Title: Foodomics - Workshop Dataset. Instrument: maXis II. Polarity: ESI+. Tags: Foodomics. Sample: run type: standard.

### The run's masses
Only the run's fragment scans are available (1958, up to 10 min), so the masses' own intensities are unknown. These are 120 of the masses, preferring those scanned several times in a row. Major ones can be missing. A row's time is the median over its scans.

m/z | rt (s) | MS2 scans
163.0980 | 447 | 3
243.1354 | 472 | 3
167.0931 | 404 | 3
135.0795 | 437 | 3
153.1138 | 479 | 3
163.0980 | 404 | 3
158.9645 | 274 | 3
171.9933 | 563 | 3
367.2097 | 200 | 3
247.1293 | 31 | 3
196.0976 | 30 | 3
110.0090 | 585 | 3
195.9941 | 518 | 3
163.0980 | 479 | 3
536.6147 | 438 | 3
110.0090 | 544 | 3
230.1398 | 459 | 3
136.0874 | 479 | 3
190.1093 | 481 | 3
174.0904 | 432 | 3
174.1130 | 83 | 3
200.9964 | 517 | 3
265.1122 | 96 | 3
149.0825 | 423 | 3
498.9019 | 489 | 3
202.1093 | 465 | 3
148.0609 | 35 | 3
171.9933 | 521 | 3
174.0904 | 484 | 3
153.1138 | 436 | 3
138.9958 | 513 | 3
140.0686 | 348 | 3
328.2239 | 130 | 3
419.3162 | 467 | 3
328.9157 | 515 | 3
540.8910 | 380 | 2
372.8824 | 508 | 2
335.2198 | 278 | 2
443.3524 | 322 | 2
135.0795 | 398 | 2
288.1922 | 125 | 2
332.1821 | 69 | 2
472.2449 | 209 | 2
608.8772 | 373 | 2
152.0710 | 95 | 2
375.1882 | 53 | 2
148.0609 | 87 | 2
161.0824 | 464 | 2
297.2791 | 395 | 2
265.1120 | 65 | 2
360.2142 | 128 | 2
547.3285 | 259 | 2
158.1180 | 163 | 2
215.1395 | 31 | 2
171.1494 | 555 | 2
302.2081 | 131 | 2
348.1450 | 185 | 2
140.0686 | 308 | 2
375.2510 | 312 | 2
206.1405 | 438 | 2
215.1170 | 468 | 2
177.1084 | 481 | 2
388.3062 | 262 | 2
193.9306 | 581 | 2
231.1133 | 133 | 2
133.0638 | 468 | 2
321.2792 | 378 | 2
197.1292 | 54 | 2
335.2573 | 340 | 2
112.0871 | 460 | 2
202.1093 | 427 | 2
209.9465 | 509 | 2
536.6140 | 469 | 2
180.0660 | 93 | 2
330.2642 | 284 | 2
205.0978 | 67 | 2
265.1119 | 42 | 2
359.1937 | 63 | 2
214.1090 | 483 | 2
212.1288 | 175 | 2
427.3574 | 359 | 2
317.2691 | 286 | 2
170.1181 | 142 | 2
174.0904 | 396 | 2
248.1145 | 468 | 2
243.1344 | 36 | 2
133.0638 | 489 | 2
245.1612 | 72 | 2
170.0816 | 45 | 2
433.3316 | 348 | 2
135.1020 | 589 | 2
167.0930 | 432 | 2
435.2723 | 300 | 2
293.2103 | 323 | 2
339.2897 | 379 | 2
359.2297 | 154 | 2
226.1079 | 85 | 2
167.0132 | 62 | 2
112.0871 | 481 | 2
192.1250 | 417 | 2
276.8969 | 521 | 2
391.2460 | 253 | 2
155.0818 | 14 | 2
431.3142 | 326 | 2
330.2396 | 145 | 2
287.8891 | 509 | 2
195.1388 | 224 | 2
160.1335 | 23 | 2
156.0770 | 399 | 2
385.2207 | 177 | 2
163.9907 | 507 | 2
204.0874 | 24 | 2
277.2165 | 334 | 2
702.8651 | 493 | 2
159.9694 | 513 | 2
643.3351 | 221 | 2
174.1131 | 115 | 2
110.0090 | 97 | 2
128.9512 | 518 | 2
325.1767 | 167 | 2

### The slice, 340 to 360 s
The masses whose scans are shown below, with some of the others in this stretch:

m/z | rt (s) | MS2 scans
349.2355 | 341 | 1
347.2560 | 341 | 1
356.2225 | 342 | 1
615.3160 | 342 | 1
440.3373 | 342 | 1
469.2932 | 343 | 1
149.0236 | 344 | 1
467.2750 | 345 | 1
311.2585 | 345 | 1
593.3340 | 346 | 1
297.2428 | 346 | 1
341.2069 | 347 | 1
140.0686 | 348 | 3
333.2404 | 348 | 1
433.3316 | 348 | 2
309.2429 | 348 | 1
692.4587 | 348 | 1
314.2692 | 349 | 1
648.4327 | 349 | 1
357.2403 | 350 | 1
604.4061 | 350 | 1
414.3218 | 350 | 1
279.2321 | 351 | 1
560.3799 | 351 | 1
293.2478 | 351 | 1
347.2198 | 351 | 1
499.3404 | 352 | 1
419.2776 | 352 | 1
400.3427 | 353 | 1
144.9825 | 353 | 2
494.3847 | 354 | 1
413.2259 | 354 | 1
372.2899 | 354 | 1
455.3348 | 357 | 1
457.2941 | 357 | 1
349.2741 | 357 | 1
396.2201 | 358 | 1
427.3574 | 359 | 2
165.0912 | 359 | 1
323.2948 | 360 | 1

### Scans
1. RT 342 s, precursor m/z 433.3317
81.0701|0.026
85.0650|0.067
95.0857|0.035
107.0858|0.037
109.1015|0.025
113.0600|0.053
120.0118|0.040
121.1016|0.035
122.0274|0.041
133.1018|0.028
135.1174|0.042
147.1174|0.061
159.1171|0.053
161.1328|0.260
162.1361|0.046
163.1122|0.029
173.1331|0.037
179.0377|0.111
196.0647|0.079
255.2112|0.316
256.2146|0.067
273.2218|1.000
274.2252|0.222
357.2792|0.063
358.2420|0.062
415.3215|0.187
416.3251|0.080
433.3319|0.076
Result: Ion formula C27H45O4+; adduct and structure open. (p = 1.00).
Peak formulas, by exact mass:
  85.0650: C5H9O+
  113.0600: C6H9O2+
  135.1174: C10H15+
  147.1174: C11H15+
  159.1171: C12H15+
  161.1328: C12H17+
  255.2112: C19H27+ (loss of C8H18O4)
  273.2218: C19H29O+ (loss of C8H16O3)
  357.2792: C24H37O2+ (loss of C3H8O2)
  415.3215: C27H43O3+ (loss of H2O)
  433.3319: precursor

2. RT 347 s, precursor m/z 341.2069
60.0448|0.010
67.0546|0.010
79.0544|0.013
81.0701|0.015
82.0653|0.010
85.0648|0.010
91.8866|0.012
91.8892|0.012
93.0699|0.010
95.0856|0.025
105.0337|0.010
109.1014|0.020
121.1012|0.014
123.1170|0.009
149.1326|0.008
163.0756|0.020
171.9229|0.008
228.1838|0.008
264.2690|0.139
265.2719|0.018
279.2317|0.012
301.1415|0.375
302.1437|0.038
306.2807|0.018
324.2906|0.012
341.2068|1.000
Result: Fragments with one fitting formula: 109.1014 C8H13+, 95.0856 C7H11+.

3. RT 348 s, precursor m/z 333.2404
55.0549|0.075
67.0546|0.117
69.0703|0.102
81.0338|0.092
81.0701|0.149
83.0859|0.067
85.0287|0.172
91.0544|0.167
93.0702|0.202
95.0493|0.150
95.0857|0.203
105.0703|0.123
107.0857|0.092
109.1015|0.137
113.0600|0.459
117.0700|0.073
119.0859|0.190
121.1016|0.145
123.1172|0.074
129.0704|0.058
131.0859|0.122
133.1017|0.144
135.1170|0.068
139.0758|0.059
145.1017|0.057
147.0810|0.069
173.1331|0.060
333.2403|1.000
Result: Ion formula probably C19H34NaO3+. (p = 0.78).
Peak formulas, by exact mass:
  55.0549: C4H7+
  67.0546: C5H7+
  69.0703: C5H9+
  81.0338: C5H5O+
  81.0701: C6H9+
  83.0859: C6H11+
  85.0287: C4H5O2+
  91.0544: C7H7+
  93.0702: C7H9+
  95.0493: C6H7O+
  95.0857: C7H11+
  105.0703: C8H9+
  107.0857: C8H11+
  109.1015: C8H13+
  113.0600: C6H9O2+
  117.0700: C9H9+
  119.0859: C9H11+
  121.1016: C9H13+
  123.1172: C9H15+
  129.0704: C10H9+
  131.0859: C10H11+
  133.1017: C10H13+
  135.1170: C10H15+ (loss of C9H19NaO3)
  139.0758: C8H11O2+ (loss of C11H23NaO)
  145.1017: C11H13+
  147.0810: C10H11O+
  173.1331: C13H17+
  333.2403: precursor

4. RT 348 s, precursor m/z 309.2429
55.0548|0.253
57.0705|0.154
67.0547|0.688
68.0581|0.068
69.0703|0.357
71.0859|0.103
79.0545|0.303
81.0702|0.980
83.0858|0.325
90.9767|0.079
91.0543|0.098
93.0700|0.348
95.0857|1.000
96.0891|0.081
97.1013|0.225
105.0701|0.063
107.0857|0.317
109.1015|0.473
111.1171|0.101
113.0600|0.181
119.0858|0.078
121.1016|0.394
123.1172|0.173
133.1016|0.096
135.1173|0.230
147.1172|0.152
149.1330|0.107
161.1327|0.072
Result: Ion formula C19H33O3+; adduct and structure open. (p = 1.00).
Peak formulas, by exact mass:
  55.0548: C4H7+
  57.0705: C4H9+
  67.0547: C5H7+
  69.0703: C5H9+
  71.0859: C5H11+
  79.0545: C6H7+
  81.0702: C6H9+
  83.0858: C6H11+
  91.0543: C7H7+
  93.0700: C7H9+
  95.0857: C7H11+
  97.1013: C7H13+
  105.0701: C8H9+
  107.0857: C8H11+
  109.1015: C8H13+
  111.1171: C8H15+ (loss of C11H18O3)
  113.0600: C6H9O2+ (loss of C13H24O)
  119.0858: C9H11+ (loss of C10H22O3)
  121.1016: C9H13+ (loss of C10H20O3)
  123.1172: C9H15+ (loss of C10H18O3)
  133.1016: C10H13+ (loss of C9H20O3)
  135.1173: C10H15+ (loss of C9H18O3)
  147.1172: C11H15+ (loss of C8H18O3)
  149.1330: C11H17+ (loss of C8H16O3)
  161.1327: C12H17+ (loss of C7H16O3)

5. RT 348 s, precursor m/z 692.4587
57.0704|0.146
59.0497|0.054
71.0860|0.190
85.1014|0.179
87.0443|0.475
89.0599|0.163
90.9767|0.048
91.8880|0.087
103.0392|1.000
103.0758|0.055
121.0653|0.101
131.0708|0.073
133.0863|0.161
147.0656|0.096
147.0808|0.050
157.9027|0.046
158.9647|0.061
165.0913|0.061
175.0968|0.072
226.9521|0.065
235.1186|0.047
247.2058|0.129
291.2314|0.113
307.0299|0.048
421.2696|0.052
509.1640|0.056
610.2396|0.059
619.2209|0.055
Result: [M+NH4]+ of C35H62O12; a weak lead is CCCCCCCCCc1ccc(OCCOCCOCCOCCOCCOCCOCCOCCOCCOCC(=O)O)cc1 or something close to it. (p = 0.53).
Peak formulas, by exact mass:
  57.0704: C4H9+
  59.0497: C3H7O+
  71.0860: C5H11+
  85.1014: C6H13+
  87.0443: C4H7O2+
  89.0599: C4H9O2+
  103.0392: C4H7O3+
  103.0758: C5H11O2+
  121.0653: C8H9O+
  131.0708: C6H11O3+
  133.0863: C6H13O3+
  147.0656: C6H11O4+
  147.0808: C10H11O+
  165.0913: C10H13O2+
  175.0968: C8H15O4+
  235.1186: C10H19O6+
  247.2058: C17H27O+
  307.0299: C10H11O11+
Chance of each structure for C35H62O12 [M+NH4]+:
  CCCCCCCCCc1ccc(OCCOCCOCCOCCOCCOCCOCCOCCOCCOCC(=O)O)cc1, p=0.42
  CCC(C)CCC(CC)c1ccc(OCCOCCOCCOCCOCCOCCOCCOCCOCCOCC(=O)O)cc1, p=0.06
  something else, p=0.52

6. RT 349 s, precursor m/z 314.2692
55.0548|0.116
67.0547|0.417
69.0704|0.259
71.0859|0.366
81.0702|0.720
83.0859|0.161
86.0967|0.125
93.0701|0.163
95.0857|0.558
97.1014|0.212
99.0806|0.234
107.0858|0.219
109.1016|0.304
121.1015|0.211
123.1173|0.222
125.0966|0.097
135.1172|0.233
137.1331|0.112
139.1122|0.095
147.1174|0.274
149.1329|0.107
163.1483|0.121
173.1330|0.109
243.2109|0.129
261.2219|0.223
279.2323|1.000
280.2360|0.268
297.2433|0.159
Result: Ion formula C18H36NO3+; adduct and structure open. (p = 1.00).
Peak formulas, by exact mass:
  55.0548: C4H7+
  67.0547: C5H7+
  69.0704: C5H9+
  71.0859: C5H11+
  81.0702: C6H9+
  83.0859: C6H11+
  93.0701: C7H9+
  95.0857: C7H11+
  97.1014: C7H13+
  99.0806: C6H11O+
  107.0858: C8H11+
  109.1016: C8H13+
  121.1015: C9H13+
  123.1173: C9H15+ (loss of C9H21NO3)
  125.0966: C8H13O+ (loss of C10H23NO2)
  135.1172: C10H15+
  137.1331: C10H17+ (loss of C8H19NO3)
  139.1122: C9H15O+ (loss of C9H21NO2)
  147.1174: C11H15+
  149.1329: C11H17+
  163.1483: C12H19+
  243.2109: C18H27+
  261.2219: C18H29O+ (loss of 2 H2O + NH3)
  279.2323: C18H31O2+ (loss of H2O + NH3)
  297.2433: C18H33O3+ (loss of NH3)

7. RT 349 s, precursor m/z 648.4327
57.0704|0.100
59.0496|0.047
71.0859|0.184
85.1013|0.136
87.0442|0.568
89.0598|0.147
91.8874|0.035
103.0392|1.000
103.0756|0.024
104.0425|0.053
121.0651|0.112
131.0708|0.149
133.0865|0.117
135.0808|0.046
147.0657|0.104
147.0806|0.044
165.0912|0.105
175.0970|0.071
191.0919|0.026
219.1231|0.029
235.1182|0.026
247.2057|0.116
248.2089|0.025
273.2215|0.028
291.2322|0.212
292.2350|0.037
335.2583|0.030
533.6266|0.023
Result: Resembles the [M+NH4]+ spectrum of Nonoxynol-9 (CCCCCCCCCc1ccc(OCCOCCOCCOCCOCCOCCOCCOCCOCCO)cc1, m/z 634.4525); the precursor differs by +O -H2. Ion C33H62NO11+, neutral C33H58O11. The scaffold is a hypothesis.
Peak formulas, by exact mass:
  57.0704: C4H9+
  71.0859: C5H11+
  85.1013: C6H13+
  87.0442: C4H7O2+
  89.0598: C4H9O2+
  103.0392: C4H7O3+
  121.0651: C8H9O+
  131.0708: C6H11O3+
  133.0865: C6H13O3+
  135.0808: C9H11O+
  147.0657: C6H11O4+
  147.0806: C10H11O+
  165.0912: C10H13O2+
  175.0970: C8H15O4+
  191.0919: C8H15O5+
  235.1182: C10H19O6+
  247.2057: C17H27O+
  273.2215: C19H29O+
  291.2322: C19H31O2+
  335.2583: C21H35O3+

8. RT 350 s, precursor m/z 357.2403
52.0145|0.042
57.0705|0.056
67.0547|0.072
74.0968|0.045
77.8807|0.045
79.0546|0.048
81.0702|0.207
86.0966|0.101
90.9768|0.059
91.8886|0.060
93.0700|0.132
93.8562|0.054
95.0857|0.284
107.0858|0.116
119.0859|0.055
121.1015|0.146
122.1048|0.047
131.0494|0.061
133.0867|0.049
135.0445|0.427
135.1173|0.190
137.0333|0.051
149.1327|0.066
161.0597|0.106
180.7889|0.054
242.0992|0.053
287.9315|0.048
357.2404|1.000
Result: Fragments with one fitting formula: 149.1327 C11H17+, 135.1173 C10H15+, 133.0867 C6H13O3+, 121.1015 C9H13+, 119.0859 C9H11+, 107.0858 C8H11+, 95.0857 C7H11+, 93.0700 C7H9+, 86.0966 C5H12N+, 81.0702 C6H9+, 79.0546 C6H7+, 74.0968 C4H12N+, 67.0547 C5H7+, 57.0705 C4H9+.

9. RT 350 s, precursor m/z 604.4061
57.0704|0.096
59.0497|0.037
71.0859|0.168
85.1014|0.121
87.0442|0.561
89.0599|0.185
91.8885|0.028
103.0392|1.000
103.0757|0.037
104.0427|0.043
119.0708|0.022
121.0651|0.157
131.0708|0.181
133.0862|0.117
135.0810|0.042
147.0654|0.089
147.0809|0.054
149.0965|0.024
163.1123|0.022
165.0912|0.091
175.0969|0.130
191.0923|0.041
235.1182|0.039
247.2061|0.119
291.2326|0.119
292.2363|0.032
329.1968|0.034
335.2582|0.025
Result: [M+NH4]+ of C31H54O10; a weak lead is CCCCCCCCCc1ccc(OCCOCCOCCOCCOCCOCCOCCOCC(=O)O)cc1 or something close to it. (p = 0.52).
Peak formulas, by exact mass:
  57.0704: C4H9+
  71.0859: C5H11+
  85.1014: C6H13+
  87.0442: C4H7O2+
  89.0599: C4H9O2+
  103.0392: C4H7O3+
  121.0651: C8H9O+
  131.0708: C6H11O3+
  133.0862: C6H13O3+
  135.0810: C9H11O+
  147.0654: C6H11O4+
  147.0809: C10H11O+
  165.0912: C10H13O2+
  175.0969: C8H15O4+
  191.0923: C8H15O5+
  247.2061: C17H27O+
  291.2326: C19H31O2+
Chance of each structure for C31H54O10 [M+NH4]+:
  CCCCCCCCCc1ccc(OCCOCCOCCOCCOCCOCCOCCOCC(=O)O)cc1, p=0.39
  CCC(C)CCC(CC)c1ccc(OCCOCCOCCOCCOCCOCCOCCOCC(=O)O)cc1, p=0.05
  CCCCCCC(C)(C)c1ccc(OCCOCCOCCOCCOCCOCCOCCOCC(=O)O)cc1 (in silico), p=0.03
  something else, p=0.53

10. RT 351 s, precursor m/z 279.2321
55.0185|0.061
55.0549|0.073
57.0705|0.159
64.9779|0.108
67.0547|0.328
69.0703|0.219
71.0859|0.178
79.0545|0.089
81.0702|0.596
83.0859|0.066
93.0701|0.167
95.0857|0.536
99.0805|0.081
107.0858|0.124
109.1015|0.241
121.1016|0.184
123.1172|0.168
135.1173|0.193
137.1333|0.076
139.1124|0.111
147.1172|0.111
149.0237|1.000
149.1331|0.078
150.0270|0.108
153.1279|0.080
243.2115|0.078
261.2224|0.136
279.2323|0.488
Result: Ion formula C18H31O2+; adduct and structure open. (p = 1.00).
Peak formulas, by exact mass:
  55.0185: C3H3O+
  55.0549: C4H7+
  57.0705: C4H9+
  67.0547: C5H7+
  69.0703: C5H9+
  71.0859: C5H11+
  79.0545: C6H7+
  81.0702: C6H9+ (loss of C12H22O2)
  83.0859: C6H11+ (loss of C12H20O2)
  93.0701: C7H9+ (loss of C11H22O2)
  95.0857: C7H11+ (loss of C11H20O2)
  99.0805: C6H11O+ (loss of C12H20O)
  107.0858: C8H11+ (loss of C10H20O2)
  109.1015: C8H13+ (loss of C10H18O2)
  121.1016: C9H13+ (loss of C9H18O2)
  123.1172: C9H15+ (loss of C9H16O2)
  135.1173: C10H15+ (loss of C8H16O2)
  137.1333: C10H17+ (loss of C8H14O2)
  139.1124: C9H15O+ (loss of C9H16O)
  147.1172: C11H15+ (loss of C7H16O2)
  149.1331: C11H17+ (loss of C7H14O2)
  153.1279: C10H17O+ (loss of C8H14O)
  243.2115: C18H27+ (loss of 2 H2O)
  261.2224: C18H29O+ (loss of H2O)
  279.2323: precursor

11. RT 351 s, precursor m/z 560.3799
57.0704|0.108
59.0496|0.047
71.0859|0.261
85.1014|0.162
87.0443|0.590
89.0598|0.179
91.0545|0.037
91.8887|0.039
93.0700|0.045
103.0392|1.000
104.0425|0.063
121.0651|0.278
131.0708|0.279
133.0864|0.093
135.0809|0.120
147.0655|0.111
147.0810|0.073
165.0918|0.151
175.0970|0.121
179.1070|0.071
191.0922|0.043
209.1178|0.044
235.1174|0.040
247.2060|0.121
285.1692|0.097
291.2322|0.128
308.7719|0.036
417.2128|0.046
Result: [M+NH4]+ of C29H50O9; a weak lead is CCCCCCCCCc1ccc(OCCOCCOCCOCCOCCOCCOCC(=O)O)cc1 or something close to it. (p = 0.52).
Peak formulas, by exact mass:
  57.0704: C4H9+
  59.0496: C3H7O+
  71.0859: C5H11+
  85.1014: C6H13+
  87.0443: C4H7O2+
  89.0598: C4H9O2+
  93.0700: C7H9+
  103.0392: C4H7O3+
  121.0651: C8H9O+
  131.0708: C6H11O3+
  133.0864: C6H13O3+
  135.0809: C9H11O+
  147.0655: C6H11O4+
  147.0810: C10H11O+
  165.0918: C10H13O2+
  175.0970: C8H15O4+
  179.1070: C11H15O2+
  191.0922: C8H15O5+
  209.1178: C12H17O3+
  247.2060: C17H27O+
  291.2322: C19H31O2+
  417.2128: C20H33O9+ (loss of C9H21N)
Chance of each structure for C29H50O9 [M+NH4]+:
  CCCCCCCCCc1ccc(OCCOCCOCCOCCOCCOCCOCC(=O)O)cc1, p=0.36
  CCC(C)CCC(CC)c1ccc(OCCOCCOCCOCCOCCOCCOCC(=O)O)cc1, p=0.08
  something else, p=0.56

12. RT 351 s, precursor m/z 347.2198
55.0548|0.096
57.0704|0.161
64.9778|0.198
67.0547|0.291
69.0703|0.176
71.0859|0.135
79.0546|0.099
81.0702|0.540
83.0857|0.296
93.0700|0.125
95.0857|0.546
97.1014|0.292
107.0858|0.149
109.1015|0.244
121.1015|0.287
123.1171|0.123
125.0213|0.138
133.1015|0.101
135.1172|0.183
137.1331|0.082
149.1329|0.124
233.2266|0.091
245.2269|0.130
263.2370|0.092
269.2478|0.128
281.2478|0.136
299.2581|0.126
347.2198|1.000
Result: Ion formula C19H32NaO4+; adduct and structure open. Another ion of the same compound would help confirm this. (p = 0.94).
Peak formulas, by exact mass:
  55.0548: C4H7+
  57.0704: C4H9+
  67.0547: C5H7+
  69.0703: C5H9+
  71.0859: C5H11+
  79.0546: C6H7+
  81.0702: C6H9+
  83.0857: C6H11+
  93.0700: C7H9+
  95.0857: C7H11+
  97.1014: C7H13+
  107.0858: C8H11+
  109.1015: C8H13+
  121.1015: C9H13+
  123.1171: C9H15+
  125.0213: C4H6NaO3+
  133.1015: C10H13+
  135.1172: C10H15+
  137.1331: C10H17+
  149.1329: C11H17+ (loss of C8H15NaO4)
  233.2266: C17H29+ (loss of C2H3NaO4)
  245.2269: C18H29+ (loss of CH3NaO4)
  263.2370: C18H31O+ (loss of CHNaO3)
  347.2198: precursor

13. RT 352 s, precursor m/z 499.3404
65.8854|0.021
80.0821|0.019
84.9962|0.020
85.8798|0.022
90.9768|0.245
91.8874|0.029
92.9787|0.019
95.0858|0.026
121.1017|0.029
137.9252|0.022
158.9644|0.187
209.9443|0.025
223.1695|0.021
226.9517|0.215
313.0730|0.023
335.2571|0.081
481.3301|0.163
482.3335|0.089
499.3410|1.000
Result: C29H48NaO5+; most likely C29H48O5 as [M+Na]+. No structure assigned.

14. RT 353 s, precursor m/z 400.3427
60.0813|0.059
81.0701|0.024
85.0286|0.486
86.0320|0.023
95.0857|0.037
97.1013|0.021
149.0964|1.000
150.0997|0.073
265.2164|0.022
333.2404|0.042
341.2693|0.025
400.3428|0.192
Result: Fragments are those of a acylcarnitine. Mass fits CAR 16:0, C23H45NO4, as [M+H]+. Branching and the place of the chain on the backbone are not determined.
Peak formulas, by exact mass:
  60.0813: C3H10N+
  85.0286: C4H5O2+
  149.0964: C10H13O+
  400.3428: precursor

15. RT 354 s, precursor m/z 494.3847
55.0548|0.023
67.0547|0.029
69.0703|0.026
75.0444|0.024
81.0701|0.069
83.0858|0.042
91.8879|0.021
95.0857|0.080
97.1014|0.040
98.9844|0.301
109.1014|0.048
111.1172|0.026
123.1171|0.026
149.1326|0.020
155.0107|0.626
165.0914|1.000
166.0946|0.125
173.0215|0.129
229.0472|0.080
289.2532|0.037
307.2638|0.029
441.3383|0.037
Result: Appears at about the same time as scan 13, and together they fit one molecule, C29H48O5, as [M+Na]+ there and [M+NH4]+ here. So this ion is probably C29H52NO5+.

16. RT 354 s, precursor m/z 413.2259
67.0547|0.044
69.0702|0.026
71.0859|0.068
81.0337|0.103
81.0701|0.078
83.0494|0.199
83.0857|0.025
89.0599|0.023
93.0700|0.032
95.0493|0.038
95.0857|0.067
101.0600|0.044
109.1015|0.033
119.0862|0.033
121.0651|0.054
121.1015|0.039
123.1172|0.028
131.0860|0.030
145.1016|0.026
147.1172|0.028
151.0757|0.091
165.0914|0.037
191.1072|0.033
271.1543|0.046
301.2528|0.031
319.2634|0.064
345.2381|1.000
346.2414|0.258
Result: Formula candidates: C24H33N2O2S+ 0.57. The first would be C24H32N2O2S as [M+H]+. Under C24H33N2O2S+: assigned product ions: 151.0757 C9H11O2+, 121.0651 C8H9O+, 101.0600 C5H9O2+, 95.0857 C7H11+, 83.0494 C5H7O+, 81.0701 C6H9+, 81.0337 C5H5O+, 71.0859 C5H11+, 67.0547 C5H7+.

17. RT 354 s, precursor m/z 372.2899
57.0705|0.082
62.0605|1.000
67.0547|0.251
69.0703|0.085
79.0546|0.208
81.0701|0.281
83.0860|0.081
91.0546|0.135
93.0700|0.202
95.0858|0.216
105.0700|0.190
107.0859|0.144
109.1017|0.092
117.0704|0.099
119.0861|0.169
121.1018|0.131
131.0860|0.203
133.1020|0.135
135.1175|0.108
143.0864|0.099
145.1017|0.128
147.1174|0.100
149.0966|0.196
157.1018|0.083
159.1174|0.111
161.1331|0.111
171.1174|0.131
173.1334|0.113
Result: N-acylethanolamine; NAE 22:6; C24H37NO2; [M+H]+. The chain is known only by its carbons and double bonds.
Peak formulas, by exact mass:
  57.0705: C4H9+
  62.0605: C2H8NO+
  67.0547: C5H7+
  69.0703: C5H9+
  79.0546: C6H7+
  81.0701: C6H9+
  83.0860: C6H11+
  91.0546: C7H7+
  93.0700: C7H9+
  95.0858: C7H11+
  105.0700: C8H9+
  107.0859: C8H11+
  109.1017: C8H13+
  117.0704: C9H9+
  119.0861: C9H11+
  121.1018: C9H13+
  131.0860: C10H11+
  133.1020: C10H13+
  135.1175: C10H15+
  143.0864: C11H11+
  145.1017: C11H13+
  147.1174: C11H15+
  149.0966: C10H13O+
  157.1018: C12H13+
  159.1174: C12H15+
  161.1331: C12H17+
  171.1174: C13H15+
  173.1334: C13H17+ (loss of C11H21NO2)

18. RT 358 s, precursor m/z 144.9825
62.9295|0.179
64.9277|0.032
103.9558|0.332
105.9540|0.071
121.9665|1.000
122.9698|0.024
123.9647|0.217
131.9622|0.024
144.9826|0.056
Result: Reads as inorganic or metal-containing ion. (p = 0.80)

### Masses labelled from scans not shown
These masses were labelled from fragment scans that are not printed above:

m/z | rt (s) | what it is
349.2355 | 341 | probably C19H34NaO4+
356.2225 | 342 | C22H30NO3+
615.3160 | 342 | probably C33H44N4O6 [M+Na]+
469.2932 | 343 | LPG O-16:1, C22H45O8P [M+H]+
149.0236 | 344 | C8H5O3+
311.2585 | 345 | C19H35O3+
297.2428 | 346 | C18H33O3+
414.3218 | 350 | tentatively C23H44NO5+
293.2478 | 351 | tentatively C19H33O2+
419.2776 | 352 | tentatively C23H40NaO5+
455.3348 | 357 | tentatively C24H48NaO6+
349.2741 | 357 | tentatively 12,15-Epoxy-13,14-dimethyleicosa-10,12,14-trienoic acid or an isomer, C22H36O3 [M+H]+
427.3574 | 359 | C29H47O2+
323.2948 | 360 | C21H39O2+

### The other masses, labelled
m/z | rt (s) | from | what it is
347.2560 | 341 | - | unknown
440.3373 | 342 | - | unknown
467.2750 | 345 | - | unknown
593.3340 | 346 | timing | probably [M+H]+ of the molecule that gives 615.3160 (C33H44N4O6)
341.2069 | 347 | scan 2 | unknown
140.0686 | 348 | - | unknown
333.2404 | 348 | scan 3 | tentatively C19H34NaO3+
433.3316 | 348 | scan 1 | C27H45O4+
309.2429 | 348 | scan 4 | C19H33O3+
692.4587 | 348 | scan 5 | tentatively CCCCCCCCCc1ccc(OCCOCCOCCOCCOCCOCCOCCOCCOCCOCC(=O)O)cc1 or an isomer, C35H62O12 [M+NH4]+, usually a lab contaminant
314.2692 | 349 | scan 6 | C18H36NO3+
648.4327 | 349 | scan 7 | probably C33H58O11 [M+NH4]+
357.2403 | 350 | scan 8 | unknown
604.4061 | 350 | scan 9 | tentatively CCCCCCCCCc1ccc(OCCOCCOCCOCCOCCOCCOCCOCC(=O)O)cc1 or an isomer, C31H54O10 [M+NH4]+, usually a lab contaminant
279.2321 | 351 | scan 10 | C18H31O2+
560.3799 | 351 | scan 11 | tentatively CCCCCCCCCc1ccc(OCCOCCOCCOCCOCCOCCOCC(=O)O)cc1 or an isomer, C29H50O9 [M+NH4]+, usually a lab contaminant
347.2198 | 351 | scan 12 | probably C19H32NaO4+
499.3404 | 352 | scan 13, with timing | probably [M+Na]+ of the molecule that gives 494.3847 (C29H48O5)
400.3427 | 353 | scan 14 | CAR 16:0, C23H45NO4 [M+H]+
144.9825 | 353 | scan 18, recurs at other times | probably an inorganic or metal-containing ion (perhaps background, or a peak's tail)
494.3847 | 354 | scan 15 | probably C29H48O5 [M+NH4]+ (the spectrum may be mixed)
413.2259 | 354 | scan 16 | unknown
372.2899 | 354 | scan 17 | NAE 22:6, C24H37NO2 [M+H]+
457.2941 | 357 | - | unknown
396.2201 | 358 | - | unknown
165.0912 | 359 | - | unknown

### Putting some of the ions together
- At 342 s, 2 masses probably come from one molecule, C33H44N4O6: 615.3160 [M+Na]+ and 593.3340 [M+H]+.
- At 354 s, 2 masses probably come from one molecule, C29H48O5: 494.3847 [M+NH4]+ and 499.3404 [M+Na]+.